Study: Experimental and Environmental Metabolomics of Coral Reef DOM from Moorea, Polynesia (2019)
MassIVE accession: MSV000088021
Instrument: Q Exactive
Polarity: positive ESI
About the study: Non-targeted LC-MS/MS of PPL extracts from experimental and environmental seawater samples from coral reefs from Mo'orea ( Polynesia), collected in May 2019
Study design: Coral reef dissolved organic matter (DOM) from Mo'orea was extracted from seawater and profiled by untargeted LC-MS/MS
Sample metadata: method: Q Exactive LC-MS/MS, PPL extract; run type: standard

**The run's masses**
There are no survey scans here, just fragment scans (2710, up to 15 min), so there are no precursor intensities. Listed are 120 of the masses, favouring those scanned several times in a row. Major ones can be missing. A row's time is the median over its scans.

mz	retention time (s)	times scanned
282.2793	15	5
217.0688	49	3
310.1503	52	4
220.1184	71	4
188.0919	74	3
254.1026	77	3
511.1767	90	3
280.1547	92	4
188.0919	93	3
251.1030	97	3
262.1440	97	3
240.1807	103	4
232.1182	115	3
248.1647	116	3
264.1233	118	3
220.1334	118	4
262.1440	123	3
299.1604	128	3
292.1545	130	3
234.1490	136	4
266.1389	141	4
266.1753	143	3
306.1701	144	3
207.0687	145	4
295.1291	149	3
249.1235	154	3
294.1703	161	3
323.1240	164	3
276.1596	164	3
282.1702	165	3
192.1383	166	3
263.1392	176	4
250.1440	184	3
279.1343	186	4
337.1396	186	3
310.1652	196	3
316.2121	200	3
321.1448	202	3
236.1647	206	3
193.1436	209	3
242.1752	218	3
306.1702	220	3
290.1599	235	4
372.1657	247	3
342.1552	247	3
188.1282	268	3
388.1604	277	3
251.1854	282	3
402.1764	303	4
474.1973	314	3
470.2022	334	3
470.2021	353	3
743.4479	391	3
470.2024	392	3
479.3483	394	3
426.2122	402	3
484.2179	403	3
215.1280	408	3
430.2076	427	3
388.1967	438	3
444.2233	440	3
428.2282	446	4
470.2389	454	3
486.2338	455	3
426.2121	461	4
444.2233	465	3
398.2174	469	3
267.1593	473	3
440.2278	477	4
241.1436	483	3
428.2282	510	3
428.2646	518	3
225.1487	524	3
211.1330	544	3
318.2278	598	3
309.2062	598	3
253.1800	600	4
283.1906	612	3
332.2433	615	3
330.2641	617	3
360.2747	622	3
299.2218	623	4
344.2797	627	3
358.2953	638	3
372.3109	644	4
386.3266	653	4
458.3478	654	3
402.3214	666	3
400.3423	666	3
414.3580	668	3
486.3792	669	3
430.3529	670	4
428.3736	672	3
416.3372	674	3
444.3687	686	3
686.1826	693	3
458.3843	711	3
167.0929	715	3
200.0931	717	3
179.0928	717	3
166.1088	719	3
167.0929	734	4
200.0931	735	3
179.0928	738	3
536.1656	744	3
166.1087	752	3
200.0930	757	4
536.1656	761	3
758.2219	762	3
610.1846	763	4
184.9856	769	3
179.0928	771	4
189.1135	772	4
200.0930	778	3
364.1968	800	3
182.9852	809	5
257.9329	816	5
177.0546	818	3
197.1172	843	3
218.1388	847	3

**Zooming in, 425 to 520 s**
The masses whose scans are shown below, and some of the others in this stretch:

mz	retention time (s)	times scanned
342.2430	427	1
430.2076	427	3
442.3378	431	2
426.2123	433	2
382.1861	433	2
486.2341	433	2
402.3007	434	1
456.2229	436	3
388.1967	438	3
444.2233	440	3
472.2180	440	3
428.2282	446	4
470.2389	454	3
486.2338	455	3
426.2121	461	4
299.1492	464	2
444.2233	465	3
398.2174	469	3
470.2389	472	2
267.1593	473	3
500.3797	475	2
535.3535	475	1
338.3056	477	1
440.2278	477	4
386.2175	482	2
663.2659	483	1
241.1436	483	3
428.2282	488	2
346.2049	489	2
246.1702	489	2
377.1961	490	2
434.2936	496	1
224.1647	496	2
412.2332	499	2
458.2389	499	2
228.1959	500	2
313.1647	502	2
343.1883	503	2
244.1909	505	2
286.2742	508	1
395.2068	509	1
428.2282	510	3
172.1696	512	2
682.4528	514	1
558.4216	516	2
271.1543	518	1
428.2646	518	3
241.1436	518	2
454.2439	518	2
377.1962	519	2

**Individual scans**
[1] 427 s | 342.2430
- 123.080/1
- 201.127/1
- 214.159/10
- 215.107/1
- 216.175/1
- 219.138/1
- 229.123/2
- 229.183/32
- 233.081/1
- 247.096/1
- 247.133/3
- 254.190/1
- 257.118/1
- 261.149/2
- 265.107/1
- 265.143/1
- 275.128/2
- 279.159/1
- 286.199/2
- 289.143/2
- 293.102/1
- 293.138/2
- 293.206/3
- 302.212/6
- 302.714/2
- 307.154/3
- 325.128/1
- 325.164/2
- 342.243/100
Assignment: Composition C22H32NO2+; not identified further.
Fragment ions:
214.159 C15H20N+
229.123 C15H17O2+
229.183 C16H23N+•
302.212 C19H28NO2+
342.243 precursor

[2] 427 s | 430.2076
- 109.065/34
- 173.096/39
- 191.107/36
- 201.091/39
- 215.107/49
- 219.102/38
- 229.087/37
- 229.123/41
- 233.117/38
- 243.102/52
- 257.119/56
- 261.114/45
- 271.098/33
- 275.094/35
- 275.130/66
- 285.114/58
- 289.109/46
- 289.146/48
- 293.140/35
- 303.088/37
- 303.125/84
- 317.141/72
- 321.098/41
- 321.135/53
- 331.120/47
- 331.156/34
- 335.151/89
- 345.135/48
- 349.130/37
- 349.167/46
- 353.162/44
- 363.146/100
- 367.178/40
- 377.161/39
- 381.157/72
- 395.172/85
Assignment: Composition C20H32NO9+; not identified further. This scan alone may not settle the call.

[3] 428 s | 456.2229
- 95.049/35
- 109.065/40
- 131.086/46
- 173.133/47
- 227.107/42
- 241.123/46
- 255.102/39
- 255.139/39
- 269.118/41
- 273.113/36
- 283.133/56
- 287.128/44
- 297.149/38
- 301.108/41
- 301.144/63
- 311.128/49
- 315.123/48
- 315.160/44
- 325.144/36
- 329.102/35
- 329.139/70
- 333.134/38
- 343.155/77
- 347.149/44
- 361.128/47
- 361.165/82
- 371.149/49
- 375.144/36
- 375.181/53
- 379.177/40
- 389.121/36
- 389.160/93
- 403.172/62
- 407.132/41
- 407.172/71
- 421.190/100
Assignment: Ion C22H34NO9+, likely [M+NH4]+ of C22H30O9; structure open.
Fragment ions:
95.049 C6H7O+
109.065 C7H9O+
131.086 C10H11+
173.133 C13H17+
227.107 C15H15O2+
241.123 C16H17O2+
297.149 C19H21O3+
311.128 C19H19O4+
315.160 C19H23O4+
325.144 C20H21O4+
329.139 C19H21O5+
343.155 C20H23O5+
347.149 C19H23O6+
361.128 C19H21O7+
361.165 C20H25O6+
371.149 C21H23O6+
375.144 C20H23O7+
375.181 C21H27O6+
379.177 C20H27O7+
389.160 C21H25O7+
407.172 C21H27O8+

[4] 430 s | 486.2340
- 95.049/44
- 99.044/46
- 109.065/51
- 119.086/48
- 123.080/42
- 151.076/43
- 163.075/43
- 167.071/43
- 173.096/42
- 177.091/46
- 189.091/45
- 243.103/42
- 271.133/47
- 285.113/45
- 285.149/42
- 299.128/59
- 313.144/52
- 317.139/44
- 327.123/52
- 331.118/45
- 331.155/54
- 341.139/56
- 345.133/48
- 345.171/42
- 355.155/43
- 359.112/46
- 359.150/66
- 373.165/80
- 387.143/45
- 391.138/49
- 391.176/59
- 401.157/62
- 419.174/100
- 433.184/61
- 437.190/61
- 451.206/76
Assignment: Ion C23H36NO10+, likely [M+NH4]+ of C23H32O10; structure open.
Fragment ions:
95.049 C6H7O+
99.044 C5H7O2+
109.065 C7H9O+
119.086 C9H11+
123.080 C8H11O+
151.076 C9H11O2+
163.075 C10H11O2+
167.071 C9H11O3+
173.096 C12H13O+
177.091 C11H13O2+
189.091 C12H13O2+
243.103 C15H15O3+
341.139 C20H21O5+
345.171 C20H25O5+
355.155 C21H23O5+
359.150 C20H23O6+
373.165 C21H25O6+
387.143 C21H23O7+
391.176 C21H27O7+

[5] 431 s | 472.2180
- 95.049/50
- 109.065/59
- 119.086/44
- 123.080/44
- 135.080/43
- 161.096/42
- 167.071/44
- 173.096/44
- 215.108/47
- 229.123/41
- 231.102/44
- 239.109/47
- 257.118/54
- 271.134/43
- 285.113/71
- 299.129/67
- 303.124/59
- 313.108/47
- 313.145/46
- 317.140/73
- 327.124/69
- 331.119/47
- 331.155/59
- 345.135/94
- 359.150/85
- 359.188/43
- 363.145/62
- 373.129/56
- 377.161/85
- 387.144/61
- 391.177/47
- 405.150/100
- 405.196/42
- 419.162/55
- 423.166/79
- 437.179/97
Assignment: Ion C22H34NO10+, likely [M+NH4]+ of C22H30O10; structure open.
Fragment ions:
95.049 C6H7O+
109.065 C7H9O+
119.086 C9H11+
123.080 C8H11O+
135.080 C9H11O+
161.096 C11H13O+
167.071 C9H11O3+
173.096 C12H13O+
215.108 C14H15O2+
229.123 C15H17O2+
231.102 C14H15O3+
257.118 C16H17O3+
331.155 C19H23O5+
345.135 C19H21O6+
359.150 C20H23O6+
363.145 C19H23O7+
373.129 C20H21O7+
387.144 C21H23O7+
423.166 C21H27O9+

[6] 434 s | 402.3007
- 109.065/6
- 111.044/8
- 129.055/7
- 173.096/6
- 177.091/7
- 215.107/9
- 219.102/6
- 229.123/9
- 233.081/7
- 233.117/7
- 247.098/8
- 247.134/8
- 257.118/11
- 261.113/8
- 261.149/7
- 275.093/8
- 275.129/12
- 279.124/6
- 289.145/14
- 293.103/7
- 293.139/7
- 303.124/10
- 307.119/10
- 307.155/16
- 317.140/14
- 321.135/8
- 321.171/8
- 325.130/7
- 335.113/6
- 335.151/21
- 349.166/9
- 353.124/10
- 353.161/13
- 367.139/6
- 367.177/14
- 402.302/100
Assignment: By mass alone: 129.055 C6H9O3+, 111.044 C6H7O2+, 109.065 C7H9O+.

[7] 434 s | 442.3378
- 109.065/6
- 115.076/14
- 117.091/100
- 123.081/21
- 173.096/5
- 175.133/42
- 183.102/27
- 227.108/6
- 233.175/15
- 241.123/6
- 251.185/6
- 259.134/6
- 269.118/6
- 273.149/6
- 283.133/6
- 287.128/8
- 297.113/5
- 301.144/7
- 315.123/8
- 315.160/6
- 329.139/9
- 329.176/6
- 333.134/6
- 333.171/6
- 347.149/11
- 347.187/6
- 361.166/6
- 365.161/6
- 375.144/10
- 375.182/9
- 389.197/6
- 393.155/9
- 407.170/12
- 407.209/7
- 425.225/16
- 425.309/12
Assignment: Likely PPG (7), CC(O)COC(C)COC(C)COC(C)COC(C)COC(C)COC(C)CO or a close isomer (C21H44O8, [M+NH4]+).
Chance of each structure for C21H44O8 [M+NH4]+:
PPG (7), CC(O)COC(C)COC(C)COC(C)COC(C)COC(C)COC(C)CO: 31%
none of these: 69%
Fragment ions:
109.065 C7H9O+
115.076 C6H11O2+
117.091 C6H13O2+
123.081 C8H11O+
173.096 C12H13O+
175.133 C9H19O3+
183.102 C10H15O3+
233.175 C12H25O4+
251.185 C12H27O5+

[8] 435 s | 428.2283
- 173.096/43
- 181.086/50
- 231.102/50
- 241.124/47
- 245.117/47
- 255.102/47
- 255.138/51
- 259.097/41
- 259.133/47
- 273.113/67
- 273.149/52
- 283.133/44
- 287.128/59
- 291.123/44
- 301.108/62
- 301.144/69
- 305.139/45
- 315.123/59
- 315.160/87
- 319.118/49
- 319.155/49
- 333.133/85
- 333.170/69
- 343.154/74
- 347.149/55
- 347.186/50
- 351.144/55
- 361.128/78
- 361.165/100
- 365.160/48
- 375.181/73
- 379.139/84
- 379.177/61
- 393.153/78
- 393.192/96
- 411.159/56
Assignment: Ion C21H34NO8+, likely [M+NH4]+ of C21H30O8; structure open.
Fragment ions:
173.096 C12H13O+
181.086 C10H13O3+
231.102 C14H15O3+
283.133 C18H19O3+
301.144 C18H21O4+
315.123 C18H19O5+
315.160 C19H23O4+
319.155 C18H23O5+
333.133 C18H21O6+
333.170 C19H25O5+
343.154 C20H23O5+
347.149 C19H23O6+
347.186 C20H27O5+
351.144 C18H23O7+
361.165 C20H25O6+
365.160 C19H25O7+
375.181 C21H27O6+
379.177 C20H27O7+
393.192 C21H29O7+

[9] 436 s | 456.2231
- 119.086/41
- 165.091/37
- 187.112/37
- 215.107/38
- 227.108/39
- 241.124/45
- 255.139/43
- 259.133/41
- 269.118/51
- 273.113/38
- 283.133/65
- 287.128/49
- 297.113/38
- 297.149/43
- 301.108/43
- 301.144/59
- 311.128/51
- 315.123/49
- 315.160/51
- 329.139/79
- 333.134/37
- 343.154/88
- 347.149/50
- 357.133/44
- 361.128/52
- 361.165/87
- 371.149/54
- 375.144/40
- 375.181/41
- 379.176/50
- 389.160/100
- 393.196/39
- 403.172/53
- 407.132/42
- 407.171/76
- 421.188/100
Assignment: Ion C22H34NO9+, likely [M+NH4]+ of C22H30O9; structure open.
Fragment ions:
119.086 C9H11+
165.091 C10H13O2+
187.112 C13H15O+
215.107 C14H15O2+
241.124 C16H17O2+
259.133 C16H19O3+
297.149 C19H21O3+
311.128 C19H19O4+
315.160 C19H23O4+
329.139 C19H21O5+
343.154 C20H23O5+
347.149 C19H23O6+
357.133 C20H21O6+
361.128 C19H21O7+
361.165 C20H25O6+
371.149 C21H23O6+
375.144 C20H23O7+
375.181 C21H27O6+
379.176 C20H27O7+
389.160 C21H25O7+
407.171 C21H27O8+

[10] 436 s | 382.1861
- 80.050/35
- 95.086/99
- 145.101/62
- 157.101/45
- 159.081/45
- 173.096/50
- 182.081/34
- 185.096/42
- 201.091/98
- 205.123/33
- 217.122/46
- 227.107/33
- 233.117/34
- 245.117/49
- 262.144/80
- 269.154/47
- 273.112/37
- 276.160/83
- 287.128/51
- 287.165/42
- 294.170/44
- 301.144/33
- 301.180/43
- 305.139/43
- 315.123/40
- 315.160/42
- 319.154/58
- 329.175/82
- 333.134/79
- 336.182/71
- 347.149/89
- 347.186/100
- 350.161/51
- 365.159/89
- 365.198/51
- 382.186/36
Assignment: Composition C19H28NO7+; not identified further.
Fragment ions:
80.050 C5H6N+
95.086 C7H11+
145.101 C11H13+
157.101 C12H13+
159.081 C11H11O+
173.096 C12H13O+
182.081 C9H12NO3+
185.096 C13H13O+
201.091 C13H13O2+
205.123 C13H17O2+
217.122 C14H17O2+
233.117 C14H17O3+
245.117 C15H17O3+
262.144 C15H20NO3+
269.154 C18H21O2+
273.112 C16H17O4+
276.160 C16H22NO3+
287.128 C17H19O4+
287.165 C18H23O3+
294.170 C16H24NO4+
301.144 C18H21O4+
305.139 C17H21O5+
315.123 C18H19O5+
319.154 C18H23O5+
333.134 C18H21O6+
336.182 C18H26NO5+
347.149 C19H23O6+
350.161 C18H24NO6+
365.159 C19H25O7+
382.186 precursor

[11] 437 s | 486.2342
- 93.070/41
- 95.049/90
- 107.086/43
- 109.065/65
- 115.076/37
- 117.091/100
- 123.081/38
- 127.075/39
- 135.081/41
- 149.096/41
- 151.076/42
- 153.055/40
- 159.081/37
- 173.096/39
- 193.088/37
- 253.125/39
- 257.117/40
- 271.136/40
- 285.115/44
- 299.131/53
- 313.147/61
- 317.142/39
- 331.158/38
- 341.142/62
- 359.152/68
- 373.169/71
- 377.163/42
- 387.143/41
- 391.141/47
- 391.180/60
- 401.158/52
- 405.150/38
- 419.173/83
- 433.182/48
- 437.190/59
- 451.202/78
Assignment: Ion C23H36NO10+, likely [M+NH4]+ of C23H32O10; structure open.

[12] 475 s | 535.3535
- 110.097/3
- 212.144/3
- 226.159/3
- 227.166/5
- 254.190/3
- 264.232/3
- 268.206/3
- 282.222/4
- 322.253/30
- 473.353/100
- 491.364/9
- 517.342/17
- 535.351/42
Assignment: Ion formula probably C33H47N2O4+.
Fragment ions:
322.253 C23H32N+
473.353 C32H45N2O+
491.364 C32H47N2O2+
517.342 C33H45N2O3+
535.351 precursor

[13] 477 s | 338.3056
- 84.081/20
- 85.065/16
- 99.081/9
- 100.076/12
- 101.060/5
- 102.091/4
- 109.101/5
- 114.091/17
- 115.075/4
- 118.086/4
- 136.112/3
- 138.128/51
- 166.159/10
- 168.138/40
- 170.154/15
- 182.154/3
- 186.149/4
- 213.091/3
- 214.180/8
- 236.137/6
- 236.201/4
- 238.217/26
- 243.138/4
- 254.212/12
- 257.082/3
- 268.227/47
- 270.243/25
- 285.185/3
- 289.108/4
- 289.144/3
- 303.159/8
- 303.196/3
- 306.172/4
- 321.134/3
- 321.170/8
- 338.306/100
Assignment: Composition C21H40NO2+; not identified further.
Fragment ions:
84.081 C5H10N+
85.065 C5H9O+
99.081 C6H11O+
100.076 C5H10NO+
101.060 C5H9O2+
102.091 C5H12NO+
109.101 C8H13+
114.091 C6H12NO+
115.075 C6H11O2+
118.086 C5H12NO2+
136.112 C9H14N+
138.128 C9H16N+
166.159 C11H20N+
168.138 C10H18NO+
170.154 C10H20NO+
182.154 C11H20NO+
186.149 C10H20NO2+
214.180 C12H24NO2+
236.201 C15H26NO+
238.217 C15H28NO+
254.212 C15H28NO2+
268.227 C16H30NO2+
270.243 C16H32NO2+
338.306 precursor

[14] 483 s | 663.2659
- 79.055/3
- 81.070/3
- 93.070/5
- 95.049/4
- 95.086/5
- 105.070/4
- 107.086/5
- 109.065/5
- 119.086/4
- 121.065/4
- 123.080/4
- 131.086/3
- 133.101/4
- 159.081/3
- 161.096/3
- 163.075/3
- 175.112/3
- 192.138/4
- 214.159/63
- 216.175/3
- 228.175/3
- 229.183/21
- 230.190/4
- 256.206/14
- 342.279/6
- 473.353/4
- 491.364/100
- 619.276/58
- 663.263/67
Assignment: Precursor loses CO2 to 619.276. By mass alone: 109.065 C7H9O+.

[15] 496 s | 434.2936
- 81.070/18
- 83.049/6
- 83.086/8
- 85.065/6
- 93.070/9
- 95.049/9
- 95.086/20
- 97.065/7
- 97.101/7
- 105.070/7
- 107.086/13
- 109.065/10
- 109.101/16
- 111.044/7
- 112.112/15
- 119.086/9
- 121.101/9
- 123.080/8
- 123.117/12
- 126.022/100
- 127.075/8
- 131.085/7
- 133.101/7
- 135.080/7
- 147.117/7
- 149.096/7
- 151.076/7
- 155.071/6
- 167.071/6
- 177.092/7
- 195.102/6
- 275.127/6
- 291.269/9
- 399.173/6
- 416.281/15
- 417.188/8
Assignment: Ion C22H44NO5S+, likely [M+H]+ of C22H43NO5S; structure open.
Fragment ions:
81.070 C6H9+
83.049 C5H7O+
83.086 C6H11+
85.065 C5H9O+
93.070 C7H9+
95.049 C6H7O+
95.086 C7H11+
97.065 C6H9O+
97.101 C7H13+
105.070 C8H9+
107.086 C8H11+
109.065 C7H9O+
109.101 C8H13+
111.044 C6H7O2+
112.112 C7H14N+
119.086 C9H11+
121.101 C9H13+
123.080 C8H11O+
123.117 C9H15+
126.022 C2H8NO3S+
127.075 C7H11O2+
131.085 C10H11+
133.101 C10H13+
135.080 C9H11O+
147.117 C11H15+
149.096 C10H13O+
151.076 C9H11O2+
155.071 C8H11O3+
167.071 C9H11O3+
177.092 C11H13O2+
195.102 C11H15O3+
291.269 C20H35O+

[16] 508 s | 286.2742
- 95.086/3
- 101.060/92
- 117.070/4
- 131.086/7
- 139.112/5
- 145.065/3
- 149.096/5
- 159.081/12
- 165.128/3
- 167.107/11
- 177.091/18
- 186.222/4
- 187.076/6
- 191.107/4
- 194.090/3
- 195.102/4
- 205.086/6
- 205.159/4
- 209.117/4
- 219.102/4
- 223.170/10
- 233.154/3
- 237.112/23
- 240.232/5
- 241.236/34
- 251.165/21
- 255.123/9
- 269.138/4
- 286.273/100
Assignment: Composition C17H36NO2+; not identified further.

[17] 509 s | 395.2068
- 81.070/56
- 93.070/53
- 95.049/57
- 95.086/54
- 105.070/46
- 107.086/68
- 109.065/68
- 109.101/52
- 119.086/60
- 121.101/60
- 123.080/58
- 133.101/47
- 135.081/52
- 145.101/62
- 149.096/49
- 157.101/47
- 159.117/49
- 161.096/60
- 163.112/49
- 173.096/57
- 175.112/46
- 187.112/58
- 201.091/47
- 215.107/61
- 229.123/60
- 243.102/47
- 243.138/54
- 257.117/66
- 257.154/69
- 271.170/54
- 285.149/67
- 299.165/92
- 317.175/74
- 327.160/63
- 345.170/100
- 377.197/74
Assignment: Composition C21H31O7+; not identified further.
Fragment ions:
81.070 C6H9+
93.070 C7H9+
95.049 C6H7O+
95.086 C7H11+
105.070 C8H9+
107.086 C8H11+
109.065 C7H9O+
109.101 C8H13+
119.086 C9H11+
121.101 C9H13+
123.080 C8H11O+
133.101 C10H13+
135.081 C9H11O+
145.101 C11H13+
149.096 C10H13O+
157.101 C12H13+
159.117 C12H15+
161.096 C11H13O+
163.112 C11H15O+
173.096 C12H13O+
175.112 C12H15O+
187.112 C13H15O+
201.091 C13H13O2+
215.107 C14H15O2+
229.123 C15H17O2+
243.138 C16H19O2+
257.154 C17H21O2+
271.170 C18H23O2+
285.149 C18H21O3+
299.165 C19H23O3+
317.175 C19H25O4+
327.160 C20H23O4+
345.170 C20H25O5+
377.197 C21H29O6+

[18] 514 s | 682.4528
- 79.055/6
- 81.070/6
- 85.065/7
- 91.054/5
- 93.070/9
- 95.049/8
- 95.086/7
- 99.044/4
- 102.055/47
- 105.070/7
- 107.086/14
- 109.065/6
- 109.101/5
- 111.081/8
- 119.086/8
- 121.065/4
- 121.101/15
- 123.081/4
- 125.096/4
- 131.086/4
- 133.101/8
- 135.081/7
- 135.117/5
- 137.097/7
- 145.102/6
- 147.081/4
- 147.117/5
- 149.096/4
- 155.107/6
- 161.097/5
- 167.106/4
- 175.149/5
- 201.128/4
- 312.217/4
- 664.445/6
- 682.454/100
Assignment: Composition C37H64NO10+; not identified further.
Fragment ions:
79.055 C6H7+
81.070 C6H9+
85.065 C5H9O+
91.054 C7H7+
93.070 C7H9+
95.049 C6H7O+
95.086 C7H11+
99.044 C5H7O2+
102.055 C4H8NO2+
105.070 C8H9+
107.086 C8H11+
109.065 C7H9O+
109.101 C8H13+
111.081 C7H11O+
119.086 C9H11+
121.065 C8H9O+
121.101 C9H13+
123.081 C8H11O+
125.096 C8H13O+
131.086 C10H11+
133.101 C10H13+
135.081 C9H11O+
135.117 C10H15+
137.097 C9H13O+
145.102 C11H13+
147.081 C10H11O+
147.117 C11H15+
149.096 C10H13O+
155.107 C9H15O2+
161.097 C11H13O+
167.106 C10H15O2+
175.149 C13H19+
201.128 C14H17O+
312.217 C17H30NO4+
682.454 precursor

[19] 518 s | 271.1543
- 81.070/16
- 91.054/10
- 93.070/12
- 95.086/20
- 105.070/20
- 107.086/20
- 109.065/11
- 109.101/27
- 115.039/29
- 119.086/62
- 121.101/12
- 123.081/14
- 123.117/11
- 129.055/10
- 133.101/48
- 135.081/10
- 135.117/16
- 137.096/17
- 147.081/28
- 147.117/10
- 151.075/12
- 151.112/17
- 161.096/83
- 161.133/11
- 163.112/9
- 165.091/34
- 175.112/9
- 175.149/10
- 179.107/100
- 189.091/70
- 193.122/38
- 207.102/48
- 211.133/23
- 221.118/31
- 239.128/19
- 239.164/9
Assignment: Ion C14H23O5+, likely [M+H]+ of C14H22O5; structure open.
Fragment ions:
81.070 C6H9+
91.054 C7H7+
93.070 C7H9+
95.086 C7H11+
105.070 C8H9+
107.086 C8H11+
109.065 C7H9O+
109.101 C8H13+
115.039 C5H7O3+
119.086 C9H11+
121.101 C9H13+
123.081 C8H11O+
123.117 C9H15+
129.055 C6H9O3+
133.101 C10H13+
135.081 C9H11O+
135.117 C10H15+
137.096 C9H13O+
147.081 C10H11O+
147.117 C11H15+
151.075 C9H11O2+
151.112 C10H15O+
161.096 C11H13O+
161.133 C12H17+
163.112 C11H15O+
165.091 C10H13O2+
175.112 C12H15O+
175.149 C13H19+
179.107 C11H15O2+
189.091 C12H13O2+
193.122 C12H17O2+
207.102 C12H15O3+
211.133 C12H19O3+
221.118 C13H17O3+
239.128 C13H19O4+

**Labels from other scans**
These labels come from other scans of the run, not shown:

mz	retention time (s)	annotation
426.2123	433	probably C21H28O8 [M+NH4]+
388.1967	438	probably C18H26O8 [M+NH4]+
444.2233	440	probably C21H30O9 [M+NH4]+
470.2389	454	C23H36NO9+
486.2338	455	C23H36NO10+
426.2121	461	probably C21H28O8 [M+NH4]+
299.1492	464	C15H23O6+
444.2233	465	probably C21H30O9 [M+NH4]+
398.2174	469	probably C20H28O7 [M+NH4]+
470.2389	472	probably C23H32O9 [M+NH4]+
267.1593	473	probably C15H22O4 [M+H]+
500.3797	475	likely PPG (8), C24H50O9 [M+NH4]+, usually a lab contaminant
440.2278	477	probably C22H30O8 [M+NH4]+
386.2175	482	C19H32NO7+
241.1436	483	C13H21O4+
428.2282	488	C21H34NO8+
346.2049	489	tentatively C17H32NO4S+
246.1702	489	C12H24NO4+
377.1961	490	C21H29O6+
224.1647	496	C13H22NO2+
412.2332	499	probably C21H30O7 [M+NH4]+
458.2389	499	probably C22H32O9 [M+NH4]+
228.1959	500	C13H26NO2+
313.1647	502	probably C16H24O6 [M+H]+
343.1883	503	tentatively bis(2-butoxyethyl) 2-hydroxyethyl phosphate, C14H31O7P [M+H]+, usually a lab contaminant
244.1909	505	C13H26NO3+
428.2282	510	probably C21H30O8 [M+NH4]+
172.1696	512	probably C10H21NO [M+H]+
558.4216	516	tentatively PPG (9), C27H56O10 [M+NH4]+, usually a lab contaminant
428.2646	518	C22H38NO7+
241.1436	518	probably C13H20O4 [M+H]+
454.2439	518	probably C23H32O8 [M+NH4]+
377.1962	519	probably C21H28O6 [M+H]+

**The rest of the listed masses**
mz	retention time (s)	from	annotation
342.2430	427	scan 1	C22H32NO2+
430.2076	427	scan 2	probably C20H32NO9+
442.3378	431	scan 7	likely PPG (7) or an isomer, C21H44O8 [M+NH4]+, usually a lab contaminant
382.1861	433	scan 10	C19H28NO7+
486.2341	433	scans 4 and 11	probably C23H32O10 [M+NH4]+
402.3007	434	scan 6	unassigned
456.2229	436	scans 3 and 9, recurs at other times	probably C22H30O9 [M+NH4]+ (perhaps background, or a peak's tail)
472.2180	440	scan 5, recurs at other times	probably C22H30O10 [M+NH4]+ (perhaps background, or a peak's tail)
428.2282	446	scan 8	probably C21H30O8 [M+NH4]+
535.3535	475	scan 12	tentatively C33H47N2O4+
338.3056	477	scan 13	C21H40NO2+
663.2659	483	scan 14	unassigned
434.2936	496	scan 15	probably C22H43NO5S [M+H]+
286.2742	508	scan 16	probably C17H36NO2+
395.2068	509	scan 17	C21H31O7+
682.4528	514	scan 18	C37H64NO10+
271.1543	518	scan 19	probably C14H22O5 [M+H]+